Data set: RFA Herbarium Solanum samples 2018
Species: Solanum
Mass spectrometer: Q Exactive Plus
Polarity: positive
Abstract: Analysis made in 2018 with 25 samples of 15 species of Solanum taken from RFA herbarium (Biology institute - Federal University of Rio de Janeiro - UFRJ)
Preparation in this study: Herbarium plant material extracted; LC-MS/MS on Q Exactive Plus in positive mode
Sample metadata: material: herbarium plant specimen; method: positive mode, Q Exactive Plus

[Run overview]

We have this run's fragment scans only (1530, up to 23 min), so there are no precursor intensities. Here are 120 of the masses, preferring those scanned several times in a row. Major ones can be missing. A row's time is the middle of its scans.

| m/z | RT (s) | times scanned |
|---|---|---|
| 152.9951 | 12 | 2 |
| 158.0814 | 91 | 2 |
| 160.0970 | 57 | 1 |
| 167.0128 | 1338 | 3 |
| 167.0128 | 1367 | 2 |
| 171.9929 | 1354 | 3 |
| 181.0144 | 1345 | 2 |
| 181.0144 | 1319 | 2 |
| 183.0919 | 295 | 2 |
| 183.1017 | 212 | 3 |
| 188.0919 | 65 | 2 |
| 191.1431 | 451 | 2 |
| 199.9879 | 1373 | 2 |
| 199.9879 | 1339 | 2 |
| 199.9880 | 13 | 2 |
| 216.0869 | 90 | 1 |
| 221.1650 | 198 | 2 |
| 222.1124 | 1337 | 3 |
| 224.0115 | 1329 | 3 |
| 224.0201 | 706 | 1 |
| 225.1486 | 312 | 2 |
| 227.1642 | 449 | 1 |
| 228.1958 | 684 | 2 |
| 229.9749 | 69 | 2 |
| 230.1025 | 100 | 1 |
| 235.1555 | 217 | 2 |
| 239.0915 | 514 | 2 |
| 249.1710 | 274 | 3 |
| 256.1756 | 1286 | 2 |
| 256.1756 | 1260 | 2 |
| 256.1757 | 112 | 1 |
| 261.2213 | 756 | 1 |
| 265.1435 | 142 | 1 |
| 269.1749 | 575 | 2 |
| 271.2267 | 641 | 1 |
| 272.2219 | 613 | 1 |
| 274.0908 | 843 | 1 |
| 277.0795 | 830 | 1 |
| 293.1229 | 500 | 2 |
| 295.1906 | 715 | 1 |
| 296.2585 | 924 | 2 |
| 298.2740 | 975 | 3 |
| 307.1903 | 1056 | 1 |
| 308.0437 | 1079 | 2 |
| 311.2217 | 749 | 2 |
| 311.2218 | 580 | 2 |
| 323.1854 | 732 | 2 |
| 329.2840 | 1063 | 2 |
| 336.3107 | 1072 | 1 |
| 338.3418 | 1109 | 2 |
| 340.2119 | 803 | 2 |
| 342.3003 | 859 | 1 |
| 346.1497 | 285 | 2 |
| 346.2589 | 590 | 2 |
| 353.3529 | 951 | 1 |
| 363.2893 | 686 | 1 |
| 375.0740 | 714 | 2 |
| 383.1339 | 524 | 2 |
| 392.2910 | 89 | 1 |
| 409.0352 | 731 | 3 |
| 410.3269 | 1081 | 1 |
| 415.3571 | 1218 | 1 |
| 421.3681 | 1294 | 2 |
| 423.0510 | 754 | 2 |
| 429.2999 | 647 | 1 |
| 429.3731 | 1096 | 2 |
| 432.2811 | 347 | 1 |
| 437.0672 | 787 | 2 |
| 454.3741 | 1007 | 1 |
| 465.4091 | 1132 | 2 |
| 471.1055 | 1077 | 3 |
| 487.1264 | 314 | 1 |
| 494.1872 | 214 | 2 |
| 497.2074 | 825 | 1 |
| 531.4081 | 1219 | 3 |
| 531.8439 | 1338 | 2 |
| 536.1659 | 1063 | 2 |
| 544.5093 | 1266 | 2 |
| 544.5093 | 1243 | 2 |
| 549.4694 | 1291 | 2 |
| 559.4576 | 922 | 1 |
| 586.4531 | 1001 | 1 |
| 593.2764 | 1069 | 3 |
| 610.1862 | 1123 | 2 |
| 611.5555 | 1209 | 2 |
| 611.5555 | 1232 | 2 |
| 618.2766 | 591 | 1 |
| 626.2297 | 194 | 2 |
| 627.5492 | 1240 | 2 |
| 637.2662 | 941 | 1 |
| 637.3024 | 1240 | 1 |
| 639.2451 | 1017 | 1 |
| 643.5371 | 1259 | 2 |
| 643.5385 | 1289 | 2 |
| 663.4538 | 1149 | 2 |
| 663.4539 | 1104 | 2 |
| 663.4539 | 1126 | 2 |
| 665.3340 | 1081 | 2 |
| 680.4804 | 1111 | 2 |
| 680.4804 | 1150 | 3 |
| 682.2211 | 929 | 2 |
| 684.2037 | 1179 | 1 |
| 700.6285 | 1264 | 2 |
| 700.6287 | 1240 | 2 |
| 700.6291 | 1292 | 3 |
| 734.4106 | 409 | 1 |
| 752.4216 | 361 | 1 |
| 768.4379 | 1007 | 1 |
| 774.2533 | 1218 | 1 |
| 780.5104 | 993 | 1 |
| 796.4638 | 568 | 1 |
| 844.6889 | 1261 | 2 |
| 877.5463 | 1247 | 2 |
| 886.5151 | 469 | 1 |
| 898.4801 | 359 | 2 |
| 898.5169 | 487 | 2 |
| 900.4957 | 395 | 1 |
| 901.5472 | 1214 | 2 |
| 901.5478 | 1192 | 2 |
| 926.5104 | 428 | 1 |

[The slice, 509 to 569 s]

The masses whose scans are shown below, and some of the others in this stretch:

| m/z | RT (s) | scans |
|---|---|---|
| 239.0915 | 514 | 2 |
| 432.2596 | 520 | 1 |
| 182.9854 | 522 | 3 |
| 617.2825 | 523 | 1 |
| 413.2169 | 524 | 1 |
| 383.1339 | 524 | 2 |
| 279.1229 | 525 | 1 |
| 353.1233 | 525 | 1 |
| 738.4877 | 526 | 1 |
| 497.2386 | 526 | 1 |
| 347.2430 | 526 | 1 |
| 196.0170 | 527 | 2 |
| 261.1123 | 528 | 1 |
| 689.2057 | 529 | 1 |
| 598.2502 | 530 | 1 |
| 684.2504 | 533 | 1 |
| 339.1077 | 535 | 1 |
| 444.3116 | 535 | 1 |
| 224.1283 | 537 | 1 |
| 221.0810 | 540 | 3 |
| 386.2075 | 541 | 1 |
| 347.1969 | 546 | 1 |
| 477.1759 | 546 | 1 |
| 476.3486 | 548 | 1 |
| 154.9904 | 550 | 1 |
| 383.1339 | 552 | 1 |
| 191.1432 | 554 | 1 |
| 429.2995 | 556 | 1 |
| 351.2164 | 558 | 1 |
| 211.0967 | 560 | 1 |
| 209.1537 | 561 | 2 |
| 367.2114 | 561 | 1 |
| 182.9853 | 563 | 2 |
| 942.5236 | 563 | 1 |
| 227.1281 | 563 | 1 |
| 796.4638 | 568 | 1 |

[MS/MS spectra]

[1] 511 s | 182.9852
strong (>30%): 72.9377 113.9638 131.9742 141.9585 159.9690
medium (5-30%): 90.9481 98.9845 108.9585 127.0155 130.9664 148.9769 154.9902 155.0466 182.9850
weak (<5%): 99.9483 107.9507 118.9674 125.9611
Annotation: Reads as inorganic or metal-containing ion. Estimated probability 0.80.

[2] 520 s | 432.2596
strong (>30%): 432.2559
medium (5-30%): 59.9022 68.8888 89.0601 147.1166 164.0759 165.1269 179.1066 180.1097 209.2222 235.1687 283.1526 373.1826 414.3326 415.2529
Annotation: Small ions: 147.1166 C11H15+, 89.0601 C4H9O2+. Often a marker: 89.0601 (polyethylene glycol unit); isomers are possible. Formula: undetermined. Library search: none.

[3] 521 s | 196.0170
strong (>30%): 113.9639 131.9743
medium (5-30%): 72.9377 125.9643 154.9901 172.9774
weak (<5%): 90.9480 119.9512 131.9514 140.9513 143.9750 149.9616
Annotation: Reads as inorganic or metal-containing ion. Estimated probability 0.80.

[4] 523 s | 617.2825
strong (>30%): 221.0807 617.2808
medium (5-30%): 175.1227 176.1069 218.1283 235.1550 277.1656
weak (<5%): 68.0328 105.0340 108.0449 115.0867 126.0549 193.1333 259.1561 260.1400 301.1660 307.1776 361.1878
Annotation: Small ions: 126.0549 C6H8NO2+, 115.0867 C5H11N2O+. Formula: undetermined. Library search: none.

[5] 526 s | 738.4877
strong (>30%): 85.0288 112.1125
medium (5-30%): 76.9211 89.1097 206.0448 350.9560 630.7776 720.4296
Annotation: Small ions: 112.1125 C7H14N+, 85.0288 C4H5O2+. Formula: undetermined. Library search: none.

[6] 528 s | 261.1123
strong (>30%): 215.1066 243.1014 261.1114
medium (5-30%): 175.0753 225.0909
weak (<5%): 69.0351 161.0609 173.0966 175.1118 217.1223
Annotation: Composition C15H17O4+; not identified further. Estimated probability 1.00.
Fragment ions:
175.0753 = C11H11O2+ loss of C4H6O2
215.1066 = C14H15O2+ loss of CH2O2
225.0909 = C15H13O2+ loss of 2 H2O
243.1014 = C15H15O3+ loss of H2O
261.1114 = precursor

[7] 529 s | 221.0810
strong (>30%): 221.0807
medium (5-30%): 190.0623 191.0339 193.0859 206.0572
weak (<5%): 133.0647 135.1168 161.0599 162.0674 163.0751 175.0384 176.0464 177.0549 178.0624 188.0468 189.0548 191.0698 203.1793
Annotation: Composition C12H13O4+; not identified further. Estimated probability 1.00. Likely class: Cinnamic acids and derivatives.
Fragment ions:
162.0674 = C10H10O2+•
178.0624 = C10H10O3+•
189.0548 = C11H9O3+ loss of CH4O
190.0623 = C11H10O3+•
191.0339 = C10H7O4+ loss of C2H6
191.0698 = C11H11O3+ loss of CH2O
193.0859 = C11H13O3+ loss of CO
206.0572 = C11H10O4+•
221.0807 = precursor

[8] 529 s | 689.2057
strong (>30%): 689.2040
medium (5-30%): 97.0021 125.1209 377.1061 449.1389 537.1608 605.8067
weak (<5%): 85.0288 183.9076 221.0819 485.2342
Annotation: Composition C31H38NaO16+; not identified further. Another ion of the same compound would help confirm this.

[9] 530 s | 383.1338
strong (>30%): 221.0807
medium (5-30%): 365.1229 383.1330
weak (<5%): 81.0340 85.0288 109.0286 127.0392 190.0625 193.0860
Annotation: Composition C18H23O9+; not identified further. Estimated probability 1.00. Likely class: Cinnamic acids and derivatives.
Fragment ions:
221.0807 = C12H13O4+
365.1229 = C18H21O8+ loss of H2O
383.1330 = precursor

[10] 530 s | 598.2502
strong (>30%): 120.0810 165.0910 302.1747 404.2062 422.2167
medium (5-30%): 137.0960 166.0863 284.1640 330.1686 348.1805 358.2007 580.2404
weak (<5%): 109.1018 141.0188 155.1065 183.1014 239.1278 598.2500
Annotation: Best ion formula, uncertain: C28H40NO13+. Estimated probability 0.89.
Fragment ions:
120.0810 = C8H10N+
137.0960 = C9H13O+
141.0188 = C6H5O4+
165.0910 = C10H13O2+
166.0863 = C9H12NO2+
284.1640 = C18H22NO2+
302.1747 = C18H24NO3+
348.1805 = C19H26NO5+
358.2007 = C21H28NO4+
404.2062 = C22H30NO6+
422.2167 = C22H32NO7+
580.2404 = C28H38NO12+ loss of H2O
598.2500 = precursor

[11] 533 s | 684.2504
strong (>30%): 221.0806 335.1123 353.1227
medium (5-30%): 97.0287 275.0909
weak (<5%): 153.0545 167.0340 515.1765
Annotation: Likely formula C31H38O16 ([M+NH4]+, ion C31H42NO16+). Estimated probability 0.95.
Fragment ions:
97.0287 = C5H5O2+
221.0806 = C12H13O4+
275.0909 = C15H15O5+
335.1123 = C17H19O7+
353.1227 = C17H21O8+
515.1765 = C23H31O13+

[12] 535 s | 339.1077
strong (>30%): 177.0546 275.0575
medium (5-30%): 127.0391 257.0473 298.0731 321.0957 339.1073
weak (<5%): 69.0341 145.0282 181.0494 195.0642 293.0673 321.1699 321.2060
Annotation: Best ion formula, uncertain: C16H19O8+. The call may need more than this one scan. Estimated probability 0.69.
Fragment ions:
127.0391 = C6H7O3+
145.0282 = C9H5O2+
177.0546 = C10H9O3+
339.1073 = precursor

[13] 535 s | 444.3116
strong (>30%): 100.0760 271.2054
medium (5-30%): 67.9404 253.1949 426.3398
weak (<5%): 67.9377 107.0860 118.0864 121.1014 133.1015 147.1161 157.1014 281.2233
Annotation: Candidate ion formulas, none certain: C27H42NO4+ 0.75. If right, neutral C27H41NO4, [M+H]+. Assuming C27H42NO4+: peaks explained: 271.2054 C19H27O+, 253.1949 C19H25+, 157.1014 C12H13+, 121.1014 C9H13+, 100.0760 C5H10NO+. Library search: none.

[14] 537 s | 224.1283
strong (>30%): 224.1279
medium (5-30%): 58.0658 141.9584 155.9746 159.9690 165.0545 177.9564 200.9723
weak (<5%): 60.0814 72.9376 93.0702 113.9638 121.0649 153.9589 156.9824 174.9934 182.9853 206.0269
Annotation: Best ion formula, uncertain: C12H18NO3+.

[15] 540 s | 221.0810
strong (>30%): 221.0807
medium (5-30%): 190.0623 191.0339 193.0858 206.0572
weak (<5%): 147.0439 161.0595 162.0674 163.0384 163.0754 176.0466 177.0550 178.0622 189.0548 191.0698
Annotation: Level 2: 3,4,5-Trimethoxycinnamic acid | C12H14O5 | [M+H-H2O]+ | O(C)c1c(OC)cc(C=CC(=O)O)cc1OC Stereochemistry is not determined. Class: Phenylpropanoids and polyketides / Cinnamic acids and derivatives.
Fragment ions:
147.0439 = C9H7O2+ coumaroyl acylium
161.0595 = C10H9O2+ loss of C2H4O2
162.0674 = C10H10O2+•
163.0754 = C10H11O2+ loss of C2H2O2
177.0550 = C10H9O3+ feruloyl acylium
178.0622 = C10H10O3+•
189.0548 = C11H9O3+ loss of CH4O
190.0623 = C11H10O3+•
191.0339 = C10H7O4+ loss of C2H6
191.0698 = C11H11O3+ loss of CH2O
193.0858 = C11H13O3+ loss of CO
206.0572 = C11H10O4+•
221.0807 = precursor

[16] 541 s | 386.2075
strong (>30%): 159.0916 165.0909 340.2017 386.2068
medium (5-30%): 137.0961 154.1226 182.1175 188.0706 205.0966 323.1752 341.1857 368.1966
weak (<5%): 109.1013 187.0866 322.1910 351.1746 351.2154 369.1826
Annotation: Likely formula C21H27N3O4 ([M+H]+, ion C21H28N3O4+). Estimated probability 0.84. Likely class: Carboxylic acids and derivatives.
Fragment ions:
109.1013 = C8H13+
137.0961 = C9H13O+
154.1226 = C9H16NO+
159.0916 = C10H11N2+
165.0909 = C10H13O2+
182.1175 = C10H16NO2+
188.0706 = C11H10NO2+
205.0966 = C11H13N2O2+
322.1910 = C20H24N3O+ loss of CH2O2 + H2O
323.1752 = C20H23N2O2+ loss of CH5NO2
340.2017 = C20H26N3O2+ loss of CH2O2
341.1857 = C20H25N2O3+ loss of CH3NO
368.1966 = C21H26N3O3+ loss of H2O
386.2068 = precursor

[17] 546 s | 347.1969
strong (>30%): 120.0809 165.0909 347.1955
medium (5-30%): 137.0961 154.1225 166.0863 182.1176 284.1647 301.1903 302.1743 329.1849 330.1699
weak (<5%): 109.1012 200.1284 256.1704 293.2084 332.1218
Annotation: Composition C19H27N2O4+; not identified further. Estimated probability 0.99. Likely class: Carboxylic acids and derivatives.
Fragment ions:
109.1012 = C8H13+
120.0809 = C8H10N+
137.0961 = C9H13O+
154.1225 = C9H16NO+
165.0909 = C10H13O2+
166.0863 = C9H12NO2+
182.1176 = C10H16NO2+
284.1647 = C18H22NO2+ loss of CH5NO2
301.1903 = C18H25N2O2+ loss of CH2O2
302.1743 = C18H24NO3+ loss of CH3NO
330.1699 = C19H24NO4+ loss of NH3
347.1955 = precursor

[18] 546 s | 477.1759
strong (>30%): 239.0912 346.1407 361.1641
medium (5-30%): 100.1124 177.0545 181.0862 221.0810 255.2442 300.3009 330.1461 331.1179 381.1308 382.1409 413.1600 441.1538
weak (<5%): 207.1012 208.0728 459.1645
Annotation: Best ion formula, uncertain: C24H29O10+. Estimated probability 0.81.
Fragment ions:
177.0545 = C10H9O3+
181.0862 = C10H13O3+
207.1012 = C12H15O3+
221.0810 = C12H13O4+
239.0912 = C12H15O5+
331.1179 = C18H19O6+
346.1407 = C19H22O6+•
361.1641 = C20H25O6+
413.1600 = C23H25O7+ loss of CH2O2 + H2O
441.1538 = C24H25O8+ loss of 2 H2O
459.1645 = C24H27O9+ loss of H2O

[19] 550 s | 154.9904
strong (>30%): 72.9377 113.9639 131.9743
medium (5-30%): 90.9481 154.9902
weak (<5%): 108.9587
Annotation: Reads as inorganic or metal-containing ion. Estimated probability 0.80.

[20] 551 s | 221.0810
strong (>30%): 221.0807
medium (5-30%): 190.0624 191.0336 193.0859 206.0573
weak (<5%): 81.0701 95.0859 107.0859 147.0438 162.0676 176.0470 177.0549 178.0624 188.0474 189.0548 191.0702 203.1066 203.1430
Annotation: Composition C12H13O4+; not identified further. Estimated probability 1.00. Likely class: Cinnamic acids and derivatives.
Fragment ions:
81.0701 = C6H9+
162.0676 = C10H10O2+•
178.0624 = C10H10O3+•
189.0548 = C11H9O3+ loss of CH4O
190.0624 = C11H10O3+•
191.0336 = C10H7O4+ loss of C2H6
191.0702 = C11H11O3+ loss of CH2O
193.0859 = C11H13O3+ loss of CO
206.0573 = C11H10O4+•
221.0807 = precursor

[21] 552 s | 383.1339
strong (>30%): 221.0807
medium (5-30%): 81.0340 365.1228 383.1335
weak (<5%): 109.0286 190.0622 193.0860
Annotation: Composition C18H23O9+; not identified further. Estimated probability 1.00. Likely class: Cinnamic acids and derivatives.
Fragment ions:
81.0340 = C5H5O+
109.0286 = C6H5O2+
221.0807 = C12H13O4+
365.1228 = C18H21O8+ loss of H2O
383.1335 = precursor

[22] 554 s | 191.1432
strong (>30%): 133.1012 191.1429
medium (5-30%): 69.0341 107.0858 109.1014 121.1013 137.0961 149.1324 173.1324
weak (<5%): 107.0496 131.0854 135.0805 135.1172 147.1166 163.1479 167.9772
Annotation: Composition C13H19O+; not identified further. Estimated probability 1.00.
Fragment ions:
69.0341 = C4H5O+
107.0858 = C8H11+ loss of C5H8O
109.1014 = C8H13+ loss of C5H6O
121.1013 = C9H13+ loss of C4H6O
133.1012 = C10H13+ loss of C3H6O
137.0961 = C9H13O+ loss of C4H6
149.1324 = C11H17+ loss of C2H2O
163.1479 = C12H19+ loss of CO
173.1324 = C13H17+ loss of H2O
191.1429 = precursor

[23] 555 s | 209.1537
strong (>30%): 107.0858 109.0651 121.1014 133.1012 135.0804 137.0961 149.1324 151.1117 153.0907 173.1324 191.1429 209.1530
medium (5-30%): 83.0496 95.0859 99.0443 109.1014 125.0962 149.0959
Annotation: Composition C13H21O2+; not identified further. Estimated probability 1.00.
Fragment ions:
83.0496 = C5H7O+
95.0859 = C7H11+
99.0443 = C5H7O2+
107.0858 = C8H11+
109.0651 = C7H9O+
109.1014 = C8H13+
121.1014 = C9H13+ loss of C4H8O2
125.0962 = C8H13O+ loss of C5H8O
133.1012 = C10H13+ loss of C3H8O2
135.0804 = C9H11O+ loss of C4H10O
137.0961 = C9H13O+ loss of C4H8O
149.0959 = C10H13O+ loss of C3H8O
149.1324 = C11H17+ loss of C2H4O2
151.1117 = C10H15O+ loss of C3H6O
153.0907 = C9H13O2+ loss of C4H8
173.1324 = C13H17+ loss of 2 H2O
191.1429 = C13H19O+ loss of H2O
209.1530 = precursor
Candidates for C13H20O2 [M+H]+, with the chance of each:
8% CC(=O)C=CC12OC1(C)CCCC2(C)C
4% hydroxy-beta-ionone, CC(=O)C=CC1=C(C)CC(O)CC1(C)C
88% something else

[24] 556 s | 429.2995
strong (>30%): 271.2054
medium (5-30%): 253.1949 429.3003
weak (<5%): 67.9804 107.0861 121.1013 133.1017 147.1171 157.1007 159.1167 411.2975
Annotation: Likely formula C27H40O4 ([M+H]+, ion C27H41O4+). Estimated probability 0.84. Likely class: Steroids and steroid derivatives.
Fragment ions:
253.1949 = C19H25+
271.2054 = C19H27O+
429.3003 = precursor

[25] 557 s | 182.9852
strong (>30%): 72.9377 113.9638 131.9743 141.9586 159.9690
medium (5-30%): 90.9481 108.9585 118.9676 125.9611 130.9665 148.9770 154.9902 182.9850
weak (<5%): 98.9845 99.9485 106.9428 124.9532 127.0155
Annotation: Reads as inorganic or metal-containing ion. Estimated probability 0.80.

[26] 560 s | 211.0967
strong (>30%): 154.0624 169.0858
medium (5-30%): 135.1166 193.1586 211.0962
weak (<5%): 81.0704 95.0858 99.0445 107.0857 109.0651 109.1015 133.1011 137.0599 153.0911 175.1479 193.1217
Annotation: Likely formula C11H14O4 ([M+H]+, ion C11H15O4+). Estimated probability 0.98.
Fragment ions:
109.1015 = C8H13+
153.0911 = C9H13O2+ loss of C2H2O2
154.0624 = C8H10O3+•
169.0858 = C9H13O3+ loss of C2H2O
211.0962 = precursor
Candidates for C11H14O4 [M+H]+, with the chance of each:
10% 3',4',5'-Trimethoxyacetophenone, COc1cc(C(C)=O)cc(OC)c1OC
90% something else

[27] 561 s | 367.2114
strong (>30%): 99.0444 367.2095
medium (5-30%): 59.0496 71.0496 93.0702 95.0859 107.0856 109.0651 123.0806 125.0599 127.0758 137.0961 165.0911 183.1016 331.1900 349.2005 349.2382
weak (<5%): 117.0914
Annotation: Best ion formula, uncertain: C20H31O6+. The call may need more than this one scan. Estimated probability 0.74.
Fragment ions:
59.0496 = C3H7O+
71.0496 = C4H7O+
93.0702 = C7H9+
95.0859 = C7H11+
99.0444 = C5H7O2+
107.0856 = C8H11+
109.0651 = C7H9O+
117.0914 = C6H13O2+
123.0806 = C8H11O+
125.0599 = C7H9O2+
127.0758 = C7H11O2+
137.0961 = C9H13O+
165.0911 = C10H13O2+
183.1016 = C10H15O3+
331.1900 = C20H27O4+ loss of 2 H2O
349.2005 = C20H29O5+ loss of H2O
367.2095 = precursor

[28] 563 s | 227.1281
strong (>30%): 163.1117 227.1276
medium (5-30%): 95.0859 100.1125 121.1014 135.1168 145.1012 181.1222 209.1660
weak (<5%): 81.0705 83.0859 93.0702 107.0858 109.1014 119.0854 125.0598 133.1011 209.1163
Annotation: Likely formula C12H18O4 ([M+H]+, ion C12H19O4+). Estimated probability 0.89.
Fragment ions:
81.0705 = C6H9+
83.0859 = C6H11+
93.0702 = C7H9+
95.0859 = C7H11+
107.0858 = C8H11+
109.1014 = C8H13+
119.0854 = C9H11+
121.1014 = C9H13+
125.0598 = C7H9O2+
133.1011 = C10H13+ loss of C2H6O4
135.1168 = C10H15+ loss of C2H4O4
145.1012 = C11H13+
163.1117 = C11H15O+ loss of CH2O2 + H2O
181.1222 = C11H17O2+ loss of CH2O2
209.1163 = C12H17O3+ loss of H2O
227.1276 = precursor

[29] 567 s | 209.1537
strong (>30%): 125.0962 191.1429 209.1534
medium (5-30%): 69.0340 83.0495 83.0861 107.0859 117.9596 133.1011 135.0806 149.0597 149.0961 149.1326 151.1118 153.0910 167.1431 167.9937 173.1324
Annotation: Composition C13H21O2+; not identified further. Estimated probability 1.00.
Fragment ions:
69.0340 = C4H5O+
83.0495 = C5H7O+
83.0861 = C6H11+
107.0859 = C8H11+
125.0962 = C8H13O+ loss of C5H8O
133.1011 = C10H13+ loss of C3H8O2
135.0806 = C9H11O+ loss of C4H10O
149.0961 = C10H13O+ loss of C3H8O
149.1326 = C11H17+ loss of C2H4O2
151.1118 = C10H15O+ loss of C3H6O
153.0910 = C9H13O2+ loss of C4H8
167.1431 = C11H19O+ loss of C2H2O
173.1324 = C13H17+ loss of 2 H2O
191.1429 = C13H19O+ loss of H2O
209.1534 = precursor
Candidates for C13H20O2 [M+H]+, with the chance of each:
19% CC(=O)C=CC12OC1(C)CCCC2(C)C
3% Theaspirone, CC1=CC(=O)CC(C)(C)C12CCC(C)O2
78% something else

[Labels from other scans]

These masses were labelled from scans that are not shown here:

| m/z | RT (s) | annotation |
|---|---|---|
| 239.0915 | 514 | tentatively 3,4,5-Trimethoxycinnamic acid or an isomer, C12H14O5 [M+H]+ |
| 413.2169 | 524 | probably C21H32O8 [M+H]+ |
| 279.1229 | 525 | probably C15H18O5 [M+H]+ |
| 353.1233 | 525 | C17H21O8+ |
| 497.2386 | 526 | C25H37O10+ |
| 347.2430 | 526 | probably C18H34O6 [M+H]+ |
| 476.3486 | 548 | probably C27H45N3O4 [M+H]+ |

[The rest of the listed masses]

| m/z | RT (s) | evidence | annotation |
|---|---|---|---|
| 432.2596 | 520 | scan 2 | unlabelled |
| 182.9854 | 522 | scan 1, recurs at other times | probably an inorganic or metal-containing ion (perhaps background, or a peak's tail) |
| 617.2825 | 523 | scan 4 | unlabelled |
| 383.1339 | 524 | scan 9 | C18H23O9+ |
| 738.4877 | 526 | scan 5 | unlabelled |
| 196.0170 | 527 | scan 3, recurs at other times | probably an inorganic or metal-containing ion (perhaps background, or a peak's tail) |
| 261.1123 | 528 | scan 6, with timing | probably [M+H-H2O]+ of the molecule that gives 279.1229 (C15H18O5) |
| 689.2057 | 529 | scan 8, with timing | probably [M+Na]+ of the molecule that gives 684.2504 (C31H38O16) |
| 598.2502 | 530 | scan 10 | tentatively C28H40NO13+ |
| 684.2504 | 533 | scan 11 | probably C31H38O16 [M+NH4]+ |
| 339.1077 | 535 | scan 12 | tentatively C16H19O8+ |
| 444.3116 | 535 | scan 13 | unlabelled |
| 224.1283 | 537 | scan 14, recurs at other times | tentatively C12H18NO3+ (perhaps background, or a peak's tail) |
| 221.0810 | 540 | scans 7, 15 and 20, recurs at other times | putatively 3,4,5-Trimethoxycinnamic acid, C12H14O5 [M+H-H2O]+ (perhaps background, or a peak's tail) |
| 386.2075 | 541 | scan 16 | probably C21H27N3O4 [M+H]+ |
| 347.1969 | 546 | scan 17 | C19H27N2O4+ |
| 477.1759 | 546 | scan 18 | tentatively C24H29O10+ |
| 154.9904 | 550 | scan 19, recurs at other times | probably an inorganic or metal-containing ion (perhaps background, or a peak's tail) |
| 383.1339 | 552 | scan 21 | C18H23O9+ |
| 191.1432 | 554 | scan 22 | C13H19O+ |
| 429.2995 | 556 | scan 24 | probably C27H40O4 [M+H]+ |
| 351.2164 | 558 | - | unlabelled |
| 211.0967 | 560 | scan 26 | probably C11H14O4 [M+H]+ |
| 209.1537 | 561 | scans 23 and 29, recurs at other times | C13H21O2+ (perhaps background, or a peak's tail) |
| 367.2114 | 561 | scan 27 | tentatively C20H31O6+ |
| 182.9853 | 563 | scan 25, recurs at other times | probably an inorganic or metal-containing ion (perhaps background, or a peak's tail) |
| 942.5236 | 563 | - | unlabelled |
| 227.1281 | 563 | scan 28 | probably C12H18O4 [M+H]+ |
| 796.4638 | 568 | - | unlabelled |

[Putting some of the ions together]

- At 525 s, 2 masses probably come from one molecule, C15H18O5: 279.1229 [M+H]+ and 261.1123 [M+H-H2O]+.
- At 533 s, 2 masses probably come from one molecule, C31H38O16: 684.2504 [M+NH4]+ and 689.2057 [M+Na]+.